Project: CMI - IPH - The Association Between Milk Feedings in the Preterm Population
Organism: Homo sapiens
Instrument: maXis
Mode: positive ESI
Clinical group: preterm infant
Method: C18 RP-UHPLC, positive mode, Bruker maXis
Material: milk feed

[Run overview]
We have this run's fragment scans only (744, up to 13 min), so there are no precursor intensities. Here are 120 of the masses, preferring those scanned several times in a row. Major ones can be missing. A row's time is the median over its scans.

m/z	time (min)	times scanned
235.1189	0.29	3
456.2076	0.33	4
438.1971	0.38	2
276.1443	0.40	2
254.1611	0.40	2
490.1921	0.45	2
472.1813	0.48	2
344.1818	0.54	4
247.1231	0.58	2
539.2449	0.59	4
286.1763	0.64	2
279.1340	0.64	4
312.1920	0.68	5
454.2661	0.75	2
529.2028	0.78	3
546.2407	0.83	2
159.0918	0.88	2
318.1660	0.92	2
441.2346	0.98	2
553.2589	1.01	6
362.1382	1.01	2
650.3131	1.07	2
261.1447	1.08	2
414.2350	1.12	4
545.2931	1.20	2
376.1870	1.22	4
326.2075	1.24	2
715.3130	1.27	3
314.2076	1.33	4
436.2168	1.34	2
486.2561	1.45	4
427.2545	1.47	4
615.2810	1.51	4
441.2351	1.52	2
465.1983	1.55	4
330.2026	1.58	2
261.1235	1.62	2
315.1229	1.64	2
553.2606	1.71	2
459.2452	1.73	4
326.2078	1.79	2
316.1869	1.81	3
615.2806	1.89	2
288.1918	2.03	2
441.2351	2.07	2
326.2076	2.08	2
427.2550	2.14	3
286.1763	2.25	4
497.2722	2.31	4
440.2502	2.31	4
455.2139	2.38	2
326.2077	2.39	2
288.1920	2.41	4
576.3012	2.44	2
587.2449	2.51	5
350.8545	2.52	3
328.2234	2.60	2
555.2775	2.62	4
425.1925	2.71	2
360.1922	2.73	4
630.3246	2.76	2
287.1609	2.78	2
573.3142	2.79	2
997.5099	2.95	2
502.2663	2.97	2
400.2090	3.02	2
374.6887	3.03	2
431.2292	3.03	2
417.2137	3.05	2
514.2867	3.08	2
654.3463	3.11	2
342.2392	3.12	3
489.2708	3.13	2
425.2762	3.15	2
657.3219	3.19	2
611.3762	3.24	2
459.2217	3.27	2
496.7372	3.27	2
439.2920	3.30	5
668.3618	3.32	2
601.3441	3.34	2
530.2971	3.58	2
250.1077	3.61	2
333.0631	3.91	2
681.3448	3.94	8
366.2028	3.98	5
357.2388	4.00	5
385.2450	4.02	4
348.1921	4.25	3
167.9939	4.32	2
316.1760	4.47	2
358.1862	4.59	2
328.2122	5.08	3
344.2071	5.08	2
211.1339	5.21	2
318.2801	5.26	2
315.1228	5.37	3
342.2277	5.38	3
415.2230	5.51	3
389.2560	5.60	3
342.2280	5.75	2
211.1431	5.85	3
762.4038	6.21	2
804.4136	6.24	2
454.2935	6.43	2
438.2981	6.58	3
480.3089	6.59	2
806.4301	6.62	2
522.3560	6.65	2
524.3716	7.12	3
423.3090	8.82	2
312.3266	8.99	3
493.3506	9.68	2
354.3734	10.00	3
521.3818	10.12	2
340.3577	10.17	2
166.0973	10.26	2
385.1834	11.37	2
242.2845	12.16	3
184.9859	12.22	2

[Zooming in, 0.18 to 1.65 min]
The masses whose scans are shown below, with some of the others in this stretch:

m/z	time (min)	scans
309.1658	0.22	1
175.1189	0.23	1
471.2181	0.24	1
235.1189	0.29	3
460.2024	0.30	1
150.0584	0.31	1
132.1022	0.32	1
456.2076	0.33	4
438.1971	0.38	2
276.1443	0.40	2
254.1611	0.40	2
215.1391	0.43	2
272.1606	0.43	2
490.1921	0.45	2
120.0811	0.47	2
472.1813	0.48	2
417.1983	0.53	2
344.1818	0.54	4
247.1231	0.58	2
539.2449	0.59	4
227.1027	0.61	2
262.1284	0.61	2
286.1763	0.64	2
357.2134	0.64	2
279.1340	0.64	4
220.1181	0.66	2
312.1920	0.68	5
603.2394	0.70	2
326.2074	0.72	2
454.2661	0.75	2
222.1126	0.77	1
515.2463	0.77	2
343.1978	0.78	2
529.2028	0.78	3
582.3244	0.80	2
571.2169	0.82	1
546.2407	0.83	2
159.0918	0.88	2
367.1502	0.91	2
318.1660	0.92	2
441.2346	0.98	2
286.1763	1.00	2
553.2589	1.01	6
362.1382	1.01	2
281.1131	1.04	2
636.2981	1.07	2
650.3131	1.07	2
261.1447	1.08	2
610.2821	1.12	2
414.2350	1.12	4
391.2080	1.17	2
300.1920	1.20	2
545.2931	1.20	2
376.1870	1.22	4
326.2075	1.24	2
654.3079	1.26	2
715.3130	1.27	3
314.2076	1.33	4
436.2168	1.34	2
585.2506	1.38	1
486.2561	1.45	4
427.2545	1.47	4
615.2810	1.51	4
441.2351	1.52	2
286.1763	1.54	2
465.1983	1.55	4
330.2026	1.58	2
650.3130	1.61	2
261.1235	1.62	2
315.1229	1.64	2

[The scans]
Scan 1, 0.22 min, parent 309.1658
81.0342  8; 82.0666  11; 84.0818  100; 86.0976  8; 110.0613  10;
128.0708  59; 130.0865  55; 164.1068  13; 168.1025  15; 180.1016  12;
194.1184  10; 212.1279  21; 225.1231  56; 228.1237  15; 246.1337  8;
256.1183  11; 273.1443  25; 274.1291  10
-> Likely fructosyl-lysine, NC(CCCCNCC(=O)C(O)C(O)C(O)CO)C(=O)O (C12H24N2O7, [M+H]+).
Annotated peaks:
- m/z 81.0342 C5H5O+
- m/z 84.0818 C5H10N+
- m/z 86.0976 C5H12N+
- m/z 128.0708 C6H10NO2+
- m/z 130.0865 C6H12NO2+
- m/z 164.1068 C10H14NO+
- m/z 168.1025 C9H14NO2+
- m/z 180.1016 C10H14NO2+
- m/z 194.1184 C11H16NO2+
- m/z 212.1279 C11H18NO3+
- m/z 225.1231 C11H17N2O3+
- m/z 228.1237 C11H18NO4+
- m/z 246.1337 C11H20NO5+ (CH5NO2 lost)
- m/z 256.1183 C12H18NO5+ (2 H2O + NH3 lost)
- m/z 273.1443 C12H21N2O5+ (2 H2O lost)
- m/z 274.1291 C12H20NO6+ (H2O + NH3 lost)
Ranked candidates for C12H24N2O7 [M+H]+:
- fructosyl-lysine, NC(CCCCNCC(=O)C(O)C(O)C(O)CO)C(=O)O 80%
- other 20%

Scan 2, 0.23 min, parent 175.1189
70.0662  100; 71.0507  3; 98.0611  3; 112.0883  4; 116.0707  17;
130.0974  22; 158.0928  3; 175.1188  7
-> Likely Arginine, NC(N)=NCCCC(N)C(=O)O (C6H14N4O2, [M+H]+). Class: Carboxylic acids and derivatives.
Annotated peaks:
- m/z 70.0662 C4H8N+
- m/z 116.0707 C5H10NO2+ (CH5N3 lost)
- m/z 130.0974 C5H12N3O+ (CH3NO lost)
- m/z 175.1188 precursor
Ranked candidates for C6H14N4O2 [M+H]+:
- Arginine, NC(N)=NCCCC(N)C(=O)O 85%
- other 15%

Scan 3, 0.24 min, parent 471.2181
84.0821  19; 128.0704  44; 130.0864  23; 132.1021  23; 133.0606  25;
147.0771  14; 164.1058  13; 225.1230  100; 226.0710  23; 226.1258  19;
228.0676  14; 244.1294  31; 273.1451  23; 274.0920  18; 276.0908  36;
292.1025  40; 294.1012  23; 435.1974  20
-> Tentative composition C18H35N2O12+.
Annotated peaks:
- m/z 128.0704 C6H10NO2+
- m/z 130.0864 C6H12NO2+
- m/z 132.1021 C6H14NO2+
- m/z 133.0606 C4H9N2O3+
- m/z 147.0771 C5H11N2O3+
- m/z 225.1230 C11H17N2O3+
- m/z 226.0710 C10H12NO5+
- m/z 273.1451 C12H21N2O5+
- m/z 292.1025 C11H18NO8+
- m/z 435.1974 C18H31N2O10+ (2 H2O lost)

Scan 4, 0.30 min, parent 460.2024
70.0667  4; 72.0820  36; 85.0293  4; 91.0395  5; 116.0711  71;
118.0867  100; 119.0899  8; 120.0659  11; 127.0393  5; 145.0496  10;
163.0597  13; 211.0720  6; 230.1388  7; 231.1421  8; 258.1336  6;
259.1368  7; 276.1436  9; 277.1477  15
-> Tentative composition C17H34NO13+. This ion alone may not settle the call.
Annotated peaks:
- m/z 85.0293 C4H5O2+
- m/z 91.0395 C3H7O3+
- m/z 116.0711 C5H10NO2+
- m/z 118.0867 C5H12NO2+
- m/z 120.0659 C4H10NO3+
- m/z 127.0393 C6H7O3+
- m/z 145.0496 C6H9O4+
- m/z 163.0597 C6H11O5+
- m/z 230.1388 C11H20NO4+

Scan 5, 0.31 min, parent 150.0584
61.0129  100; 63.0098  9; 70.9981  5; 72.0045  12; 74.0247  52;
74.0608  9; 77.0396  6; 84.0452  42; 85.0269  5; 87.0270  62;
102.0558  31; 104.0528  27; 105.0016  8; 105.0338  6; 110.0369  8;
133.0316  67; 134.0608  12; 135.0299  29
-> Best structure, with high confidence: Methionine, CSCCC(N)C(=O)O (C5H11NO2S, [M+H]+).
Annotated peaks:
- m/z 74.0247 C2H4NO2+ (C3H8S lost)
- m/z 74.0608 C3H8NO+ (C2H4OS lost)
- m/z 84.0452 C4H6NO+
- m/z 87.0270 C4H7S+ (CH5NO2 lost)
- m/z 102.0558 C4H8NO2+ (CH4S lost)
- m/z 104.0528 C4H10NS+ (CH2O2 lost)
- m/z 105.0016 C3H5O2S+ (C2H7N lost)
- m/z 133.0316 C5H9O2S+ (NH3 lost)
Ranked candidates for C5H11NO2S [M+H]+:
- Methionine, CSCCC(N)C(=O)O 96%
- other 4%

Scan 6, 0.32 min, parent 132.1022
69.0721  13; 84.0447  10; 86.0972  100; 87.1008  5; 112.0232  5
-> [M+H]+ of C6H13NO2; a weak lead is Leucine, CC(C)CC(N)C(=O)O or something close to it.
Annotated peaks:
- m/z 84.0447 C4H6NO+
- m/z 86.0972 C5H12N+ (CH2O2 lost)

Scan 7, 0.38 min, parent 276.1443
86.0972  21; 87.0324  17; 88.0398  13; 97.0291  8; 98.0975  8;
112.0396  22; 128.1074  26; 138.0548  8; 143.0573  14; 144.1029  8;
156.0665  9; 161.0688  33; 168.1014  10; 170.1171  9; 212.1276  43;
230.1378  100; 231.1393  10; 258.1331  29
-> Ion formula C12H22NO6+; adduct and structure open.
Annotated peaks:
- m/z 86.0972 C5H12N+
- m/z 88.0398 C3H6NO2+
- m/z 97.0291 C5H5O2+
- m/z 98.0975 C6H12N+
- m/z 112.0396 C5H6NO2+
- m/z 128.1074 C7H14NO+
- m/z 138.0548 C7H8NO2+
- m/z 144.1029 C7H14NO2+
- m/z 156.0665 C7H10NO3+
- m/z 168.1014 C9H14NO2+
- m/z 170.1171 C9H16NO2+
- m/z 212.1276 C11H18NO3+ (CH2O2 + H2O lost)
Ranked candidates for C12H23NO7 [M+H-H2O]+:
- CC(C)CC(NCC(=O)C(O)C(O)C(O)CO)C(=O)O 18%
- CC(C)CC(NC(C=O)C(O)C(O)C(O)CO)C(=O)O 16%
- other 66%

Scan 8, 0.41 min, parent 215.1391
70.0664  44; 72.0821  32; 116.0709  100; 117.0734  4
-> Ion formula C10H19N2O3+; adduct and structure open. This scan alone may not settle the call.
Annotated peaks:
- m/z 116.0709 C5H10NO2+ (C5H9NO lost)

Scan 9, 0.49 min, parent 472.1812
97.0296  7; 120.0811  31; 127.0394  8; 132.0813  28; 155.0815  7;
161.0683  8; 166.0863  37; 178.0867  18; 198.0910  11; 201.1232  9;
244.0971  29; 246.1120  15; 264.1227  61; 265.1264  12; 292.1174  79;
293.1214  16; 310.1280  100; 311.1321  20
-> Ion formula C21H30NO11+; adduct and structure open.
Annotated peaks:
- m/z 120.0811 C8H10N+
- m/z 127.0394 C6H7O3+
- m/z 132.0813 C9H10N+
- m/z 166.0863 C9H12NO2+
- m/z 178.0867 C10H12NO2+
- m/z 198.0910 C13H12NO+
- m/z 244.0971 C14H14NO3+
- m/z 246.1120 C14H16NO3+
- m/z 264.1227 C14H18NO4+

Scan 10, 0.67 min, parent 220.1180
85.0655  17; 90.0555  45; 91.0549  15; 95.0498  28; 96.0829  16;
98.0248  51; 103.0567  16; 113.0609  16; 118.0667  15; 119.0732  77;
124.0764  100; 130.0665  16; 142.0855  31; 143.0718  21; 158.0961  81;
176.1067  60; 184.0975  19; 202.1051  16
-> Ion formula C9H18NO5+; adduct and structure open. This scan alone may not settle the call.
Annotated peaks:
- m/z 85.0655 C5H9O+
- m/z 90.0555 C3H8NO2+
- m/z 91.0549 C7H7+
- m/z 95.0498 C6H7O+
- m/z 98.0248 C4H4NO2+
- m/z 113.0609 C6H9O2+
- m/z 119.0732 C8H9N+•
- m/z 124.0764 C7H10NO+
- m/z 142.0855 C7H12NO2+ (C2H6O3 lost)
- m/z 184.0975 C9H14NO3+ (2 H2O lost)

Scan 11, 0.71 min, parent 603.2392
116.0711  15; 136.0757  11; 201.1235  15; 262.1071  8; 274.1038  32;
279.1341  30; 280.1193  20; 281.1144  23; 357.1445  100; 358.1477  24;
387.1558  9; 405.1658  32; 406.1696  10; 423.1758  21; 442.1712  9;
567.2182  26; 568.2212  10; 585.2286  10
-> Mass differences fit H2O to 585.2286, 2 H2O to 567.2182, C6H12O6 to 423.1758, C12H20O10 to 279.1341. Low-mass fragments fit 136.0757 C8H10NO+, 116.0711 C5H10NO2+. No formula scored well. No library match.

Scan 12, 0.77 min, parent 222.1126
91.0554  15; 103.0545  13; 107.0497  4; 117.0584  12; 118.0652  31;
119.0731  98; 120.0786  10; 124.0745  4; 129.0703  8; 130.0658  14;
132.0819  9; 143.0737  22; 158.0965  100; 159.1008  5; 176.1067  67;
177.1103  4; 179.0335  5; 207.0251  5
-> [M+H]+ of C12H15NO3; best candidate, uncertain: 2-(2-oxopropylamino)-3-phenylpropanoic acid, CC(=O)CNC(Cc1ccccc1)C(=O)O.
Annotated peaks:
- m/z 91.0554 C7H7+
- m/z 103.0545 C8H7+
- m/z 117.0584 C8H7N+•
- m/z 118.0652 C8H8N+
- m/z 119.0731 C8H9N+•
- m/z 129.0703 C10H9+ (C2H7NO3 lost)
- m/z 130.0658 C9H8N+ (C3H8O3 lost)
- m/z 132.0819 C9H10N+ (C3H6O3 lost)
- m/z 143.0737 C10H9N+•
- m/z 158.0965 C11H12N+ (CH2O2 + H2O lost)
- m/z 176.1067 C11H14NO+ (CH2O2 lost)
Ranked candidates for C12H15NO3 [M+H]+:
- 2-(2-oxopropylamino)-3-phenylpropanoic acid, CC(=O)CNC(Cc1ccccc1)C(=O)O 63%
- other 37%

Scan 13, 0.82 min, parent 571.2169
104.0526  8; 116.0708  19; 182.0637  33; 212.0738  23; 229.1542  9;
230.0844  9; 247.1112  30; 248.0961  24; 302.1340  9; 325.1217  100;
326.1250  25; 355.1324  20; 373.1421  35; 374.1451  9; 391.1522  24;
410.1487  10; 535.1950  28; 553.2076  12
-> Mass differences fit H2O to 553.2076, 2 H2O to 535.1950, C12H20O10 to 247.1112. Low-mass fragments fit 116.0708 C5H10NO2+. No formula scored well. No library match.

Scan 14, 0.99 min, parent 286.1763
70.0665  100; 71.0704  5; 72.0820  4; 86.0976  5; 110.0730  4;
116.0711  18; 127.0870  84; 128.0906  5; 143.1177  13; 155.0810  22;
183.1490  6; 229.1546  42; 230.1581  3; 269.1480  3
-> Ion C13H24N3O4+, likely [M+H]+ of C13H23N3O4; structure open. Class: Polypeptides.
Annotated peaks:
- m/z 116.0711 C5H10NO2+
- m/z 127.0870 C6H11N2O+
- m/z 143.1177 C7H15N2O+
- m/z 155.0810 C7H11N2O2+
- m/z 183.1490 C10H19N2O+
- m/z 229.1546 C11H21N2O3+ (C2H3NO lost)

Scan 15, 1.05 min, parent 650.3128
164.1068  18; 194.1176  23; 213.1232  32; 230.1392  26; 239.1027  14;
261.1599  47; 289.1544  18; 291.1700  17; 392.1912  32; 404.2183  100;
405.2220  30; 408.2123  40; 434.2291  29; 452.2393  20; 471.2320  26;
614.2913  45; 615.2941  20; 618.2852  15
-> Mass differences fit 2 H2O to 614.2913. No formula scored well. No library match.

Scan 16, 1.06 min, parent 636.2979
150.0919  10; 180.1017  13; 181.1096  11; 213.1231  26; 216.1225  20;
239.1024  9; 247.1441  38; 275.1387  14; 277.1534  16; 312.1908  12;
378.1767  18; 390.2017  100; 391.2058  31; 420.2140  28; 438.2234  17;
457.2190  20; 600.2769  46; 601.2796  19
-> Mass differences fit 2 H2O to 600.2769. Low-mass fragments fit 150.0919 C9H12NO+. No formula scored well. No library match.

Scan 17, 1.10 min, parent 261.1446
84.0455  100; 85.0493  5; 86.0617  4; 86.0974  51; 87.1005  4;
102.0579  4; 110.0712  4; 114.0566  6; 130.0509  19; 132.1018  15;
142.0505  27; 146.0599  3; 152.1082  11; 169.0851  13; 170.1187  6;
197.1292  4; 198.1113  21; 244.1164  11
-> [M+H]+ of C11H20N2O5; a weak lead is gamma-Glutamylleucine, CC(C)CC(NC(=O)CCC(N)C(=O)O)C(=O)O or something close to it. Class: Carboxylic acids and derivatives. This scan alone may not settle the call.
Annotated peaks:
- m/z 84.0455 C4H6NO+
- m/z 86.0974 C5H12N+
- m/z 130.0509 C5H8NO3+
- m/z 132.1018 C6H14NO2+
- m/z 142.0505 C6H8NO3+
- m/z 152.1082 C9H14NO+
- m/z 170.1187 C9H16NO2+ (C2H5NO3 lost)

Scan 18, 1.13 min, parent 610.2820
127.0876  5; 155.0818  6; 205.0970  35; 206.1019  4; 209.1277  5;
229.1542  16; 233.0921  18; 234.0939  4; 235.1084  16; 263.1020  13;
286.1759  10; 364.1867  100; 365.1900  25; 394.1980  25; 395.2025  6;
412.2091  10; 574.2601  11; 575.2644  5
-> Mass differences fit 2 H2O to 574.2601, C12H20O10 to 286.1759. Low-mass fragments fit 155.0818 C7H11N2O2+. No formula scored well. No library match.

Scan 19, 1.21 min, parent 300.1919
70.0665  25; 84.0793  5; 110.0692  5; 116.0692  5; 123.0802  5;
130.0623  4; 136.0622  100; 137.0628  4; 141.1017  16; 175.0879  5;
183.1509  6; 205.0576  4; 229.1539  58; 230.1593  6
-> Tentative composition C14H26N3O4+. The call may need more than this one scan.

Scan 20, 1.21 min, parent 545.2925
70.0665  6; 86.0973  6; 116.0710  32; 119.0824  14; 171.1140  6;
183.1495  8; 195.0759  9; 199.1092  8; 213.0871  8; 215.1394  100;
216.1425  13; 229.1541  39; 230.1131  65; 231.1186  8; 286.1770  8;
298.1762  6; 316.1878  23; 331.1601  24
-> Ion C23H41N6O9+, likely [M+H]+ of C23H40N6O9; structure open.
Annotated peaks:
- m/z 86.0973 C5H12N+
- m/z 116.0710 C5H10NO2+
- m/z 119.0824 C4H11N2O2+
- m/z 171.1140 C8H15N2O2+
- m/z 183.1495 C10H19N2O+
- m/z 195.0759 C9H11N2O3+
- m/z 213.0871 C9H13N2O4+
- m/z 215.1394 C10H19N2O3+
- m/z 230.1131 C9H16N3O4+
- m/z 286.1770 C13H24N3O4+
- m/z 298.1762 C14H24N3O4+
- m/z 316.1878 C14H26N3O5+
Ranked candidates for C23H40N6O9 [M+H]+:
- CC(C)C(NC(=O)C1CCCN1C(=O)C(NC(=O)C(CCC(N)=O)NC(=O)C(N)C(C)O)C(C)O)C(=O)O (in silico) 22%
- other 78%

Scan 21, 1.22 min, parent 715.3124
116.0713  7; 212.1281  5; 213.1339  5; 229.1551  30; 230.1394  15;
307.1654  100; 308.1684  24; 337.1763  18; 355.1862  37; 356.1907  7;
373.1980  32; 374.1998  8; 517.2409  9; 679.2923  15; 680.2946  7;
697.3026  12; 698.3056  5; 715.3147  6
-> Best formula C32H40F2N10O7 as [M+H]+; not identified further.
Annotated peaks:
- m/z 116.0713 C5H10NO2+
- m/z 212.1281 C11H18NO3+
- m/z 229.1551 C11H21N2O3+
- m/z 230.1394 C11H20NO4+
- m/z 679.2923 C32H37F2N10O5+ (2 H2O lost)
- m/z 697.3026 C32H39F2N10O6+ (H2O lost)
- m/z 715.3147 precursor

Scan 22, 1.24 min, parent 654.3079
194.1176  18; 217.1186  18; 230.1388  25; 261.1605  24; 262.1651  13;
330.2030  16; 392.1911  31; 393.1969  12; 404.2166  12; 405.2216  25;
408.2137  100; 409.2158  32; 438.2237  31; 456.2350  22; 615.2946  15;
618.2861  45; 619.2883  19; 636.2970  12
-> Mass differences fit H2O to 636.2970, 2 H2O to 618.2861, C12H20O10 to 330.2030. No formula scored well. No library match.

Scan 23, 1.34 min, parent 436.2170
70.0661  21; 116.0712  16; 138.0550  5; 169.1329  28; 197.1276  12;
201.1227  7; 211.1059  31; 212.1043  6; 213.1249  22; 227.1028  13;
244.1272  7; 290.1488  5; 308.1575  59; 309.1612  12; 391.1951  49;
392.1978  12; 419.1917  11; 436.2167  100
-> Ion C18H31N5NaO6+, likely [M+Na]+ of C18H31N5O6; structure open. Class: Polypeptides.
Annotated peaks:
- m/z 70.0661 C4H8N+
- m/z 116.0712 C5H10NO2+
- m/z 138.0550 C7H8NO2+
- m/z 197.1276 C8H15N5O+•
- m/z 211.1059 C8H16N2NaO3+
- m/z 213.1249 C13H18NaO+
- m/z 227.1028 C10H15N2O4+
- m/z 244.1272 C8H19N3NaO4+
- m/z 290.1488 C13H21N3NaO3+
- m/z 308.1575 C10H22N5O6+
- m/z 391.1951 C17H28N4NaO5+ (CH3NO lost)
- m/z 419.1917 C18H28N4NaO6+ (NH3 lost)
- m/z 436.2167 precursor

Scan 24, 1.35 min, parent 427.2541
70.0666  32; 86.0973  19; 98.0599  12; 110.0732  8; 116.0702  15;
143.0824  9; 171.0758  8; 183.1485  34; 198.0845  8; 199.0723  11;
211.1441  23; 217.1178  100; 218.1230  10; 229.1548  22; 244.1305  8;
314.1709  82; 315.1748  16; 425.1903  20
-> Ion C20H35N4O6+, likely [M+H]+ of C20H34N4O6; structure open. Class: Polypeptides.
Annotated peaks:
- m/z 86.0973 C5H12N+
- m/z 98.0599 C5H8NO+
- m/z 116.0702 C5H10NO2+
- m/z 143.0824 C6H11N2O2+
- m/z 171.0758 C7H11N2O3+
- m/z 199.0723 C8H11N2O4+
- m/z 211.1441 C11H19N2O2+
- m/z 217.1178 C9H17N2O4+
- m/z 229.1548 C11H21N2O3+
- m/z 244.1305 C10H18N3O4+
- m/z 314.1709 C14H24N3O5+
Ranked candidates for C20H34N4O6 [M+H]+:
- CCC(C)C(N)C(=O)N1CCCC1C(=O)N1CCCC1C(=O)NC(C(=O)O)C(C)O (in silico) 6%
- CC(C)CC(N)C(=O)N1CCCC1C(=O)N1CCCC1C(=O)NC(C(=O)O)C(C)O (in silico) 5%
- other 89%

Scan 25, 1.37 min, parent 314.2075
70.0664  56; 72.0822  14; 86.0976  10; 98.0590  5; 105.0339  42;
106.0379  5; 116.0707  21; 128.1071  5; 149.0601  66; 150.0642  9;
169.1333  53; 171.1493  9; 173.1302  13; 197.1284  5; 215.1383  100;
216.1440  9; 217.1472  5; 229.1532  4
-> Ion C15H28N3O4+, likely [M+H]+ of C15H27N3O4; structure open.

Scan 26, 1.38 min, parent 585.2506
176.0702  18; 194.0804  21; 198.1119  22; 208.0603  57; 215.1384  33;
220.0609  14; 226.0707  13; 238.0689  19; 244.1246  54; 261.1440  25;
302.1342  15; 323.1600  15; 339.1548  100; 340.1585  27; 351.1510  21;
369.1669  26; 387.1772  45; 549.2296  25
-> Ion C23H41N2O15+, likely [M+H]+ of C23H40N2O15; structure open.

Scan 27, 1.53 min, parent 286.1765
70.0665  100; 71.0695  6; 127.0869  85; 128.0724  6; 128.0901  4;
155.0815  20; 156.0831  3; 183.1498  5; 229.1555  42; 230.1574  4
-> Ion C13H24N3O4+, likely [M+H]+ of C13H23N3O4; structure open. Class: Polypeptides.
Annotated peaks:
- m/z 127.0869 C6H11N2O+
- m/z 155.0815 C7H11N2O2+
- m/z 183.1498 C10H19N2O+
- m/z 229.1555 C11H21N2O3+ (C2H3NO lost)

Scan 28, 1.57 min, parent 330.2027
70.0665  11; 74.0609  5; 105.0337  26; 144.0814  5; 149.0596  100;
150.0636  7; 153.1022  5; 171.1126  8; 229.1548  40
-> Tentative composition C15H28N3O5+. The call may need more than this one scan.
Annotated peaks:
- m/z 74.0609 C3H8NO+
- m/z 105.0337 C7H5O+
- m/z 144.0814 C10H10N+
- m/z 149.0596 C9H9O2+
- m/z 153.1022 C8H13N2O+
- m/z 171.1126 C8H15N2O2+
- m/z 229.1548 C11H21N2O3+

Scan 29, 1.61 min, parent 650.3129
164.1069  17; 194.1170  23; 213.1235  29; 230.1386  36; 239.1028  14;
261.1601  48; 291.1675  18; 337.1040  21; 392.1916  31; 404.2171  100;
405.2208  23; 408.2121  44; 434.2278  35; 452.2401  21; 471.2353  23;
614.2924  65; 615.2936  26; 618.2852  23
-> Mass differences fit 2 H2O to 614.2924. Low-mass fragments fit 164.1069 C10H14NO+. No formula scored well. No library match.

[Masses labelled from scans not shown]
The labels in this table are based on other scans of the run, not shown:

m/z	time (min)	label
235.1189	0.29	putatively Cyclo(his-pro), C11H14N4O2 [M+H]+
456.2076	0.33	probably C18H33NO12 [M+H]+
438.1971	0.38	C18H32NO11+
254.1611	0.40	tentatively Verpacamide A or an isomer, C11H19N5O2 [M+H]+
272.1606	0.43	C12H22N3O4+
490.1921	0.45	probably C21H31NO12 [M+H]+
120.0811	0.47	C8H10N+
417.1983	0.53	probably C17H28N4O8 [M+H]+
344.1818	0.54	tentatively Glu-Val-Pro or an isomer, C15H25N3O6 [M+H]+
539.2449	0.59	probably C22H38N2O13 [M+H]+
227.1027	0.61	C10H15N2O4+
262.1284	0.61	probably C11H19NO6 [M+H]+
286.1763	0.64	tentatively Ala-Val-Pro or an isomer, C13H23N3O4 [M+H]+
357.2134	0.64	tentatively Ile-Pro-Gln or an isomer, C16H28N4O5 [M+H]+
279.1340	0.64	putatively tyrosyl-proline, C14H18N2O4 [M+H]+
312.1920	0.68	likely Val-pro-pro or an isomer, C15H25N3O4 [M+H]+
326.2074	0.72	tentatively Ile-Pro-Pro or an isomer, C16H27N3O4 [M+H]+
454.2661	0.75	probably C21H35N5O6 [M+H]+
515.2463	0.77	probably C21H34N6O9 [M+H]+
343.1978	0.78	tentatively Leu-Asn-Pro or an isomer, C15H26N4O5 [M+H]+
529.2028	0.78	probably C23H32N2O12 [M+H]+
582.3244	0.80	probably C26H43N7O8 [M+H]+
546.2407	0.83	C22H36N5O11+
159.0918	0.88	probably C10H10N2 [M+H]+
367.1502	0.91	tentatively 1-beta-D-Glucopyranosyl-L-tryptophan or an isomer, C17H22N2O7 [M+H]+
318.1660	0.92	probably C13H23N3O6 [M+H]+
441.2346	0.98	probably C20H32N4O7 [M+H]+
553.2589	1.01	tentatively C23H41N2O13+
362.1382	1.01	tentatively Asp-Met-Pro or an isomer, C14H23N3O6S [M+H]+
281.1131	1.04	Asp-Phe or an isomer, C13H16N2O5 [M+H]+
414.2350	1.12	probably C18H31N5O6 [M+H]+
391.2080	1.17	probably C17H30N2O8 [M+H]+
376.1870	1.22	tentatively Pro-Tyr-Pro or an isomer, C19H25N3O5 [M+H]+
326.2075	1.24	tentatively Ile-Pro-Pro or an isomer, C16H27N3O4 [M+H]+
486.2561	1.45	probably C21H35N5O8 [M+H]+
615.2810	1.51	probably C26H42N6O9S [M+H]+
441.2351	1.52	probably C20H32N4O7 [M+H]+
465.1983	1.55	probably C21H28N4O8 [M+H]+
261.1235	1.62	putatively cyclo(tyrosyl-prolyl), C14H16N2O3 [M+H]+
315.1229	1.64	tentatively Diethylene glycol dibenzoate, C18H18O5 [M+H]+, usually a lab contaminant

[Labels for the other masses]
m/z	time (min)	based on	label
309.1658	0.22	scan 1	likely fructosyl-lysine, C12H24N2O7 [M+H]+
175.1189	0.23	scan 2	likely Arginine, C6H14N4O2 [M+H]+
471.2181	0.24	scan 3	tentatively C18H35N2O12+
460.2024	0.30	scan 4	tentatively C17H34NO13+
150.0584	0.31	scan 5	Methionine, C5H11NO2S [M+H]+
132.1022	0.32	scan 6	tentatively Leucine or an isomer, C6H13NO2 [M+H]+
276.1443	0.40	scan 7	C12H22NO6+
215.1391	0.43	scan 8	probably C10H19N2O3+
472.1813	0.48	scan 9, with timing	probably [M+H-H2O]+ of the molecule that gives 490.1921 (C21H31NO12)
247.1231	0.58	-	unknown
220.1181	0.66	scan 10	probably C9H18NO5+
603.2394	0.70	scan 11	unknown
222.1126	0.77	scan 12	tentatively 2-(2-oxopropylamino)-3-phenylpropanoic acid, C12H15NO3 [M+H]+
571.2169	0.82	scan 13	unknown
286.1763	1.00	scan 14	probably C13H23N3O4 [M+H]+
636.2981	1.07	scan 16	unknown
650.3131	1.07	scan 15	unknown
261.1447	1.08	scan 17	tentatively gamma-Glutamylleucine or an isomer, C11H20N2O5 [M+H]+
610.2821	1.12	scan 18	unknown
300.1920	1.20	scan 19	tentatively C14H26N3O4+
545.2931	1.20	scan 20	probably C23H40N6O9 [M+H]+
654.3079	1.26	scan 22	unknown
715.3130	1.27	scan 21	probably C32H40F2N10O7 [M+H]+
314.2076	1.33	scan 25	probably C15H27N3O4 [M+H]+
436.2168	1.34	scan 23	probably C18H31N5O6 [M+Na]+
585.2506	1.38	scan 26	probably C23H40N2O15 [M+H]+
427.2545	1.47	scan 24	probably C20H34N4O6 [M+H]+
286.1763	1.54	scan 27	probably C13H23N3O4 [M+H]+
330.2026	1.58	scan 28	tentatively C15H28N3O5+
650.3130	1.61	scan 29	unknown

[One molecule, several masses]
- At 0.45 min, 2 masses probably come from one molecule, C21H31NO12: 490.1921 [M+H]+ and 472.1813 [M+H-H2O]+.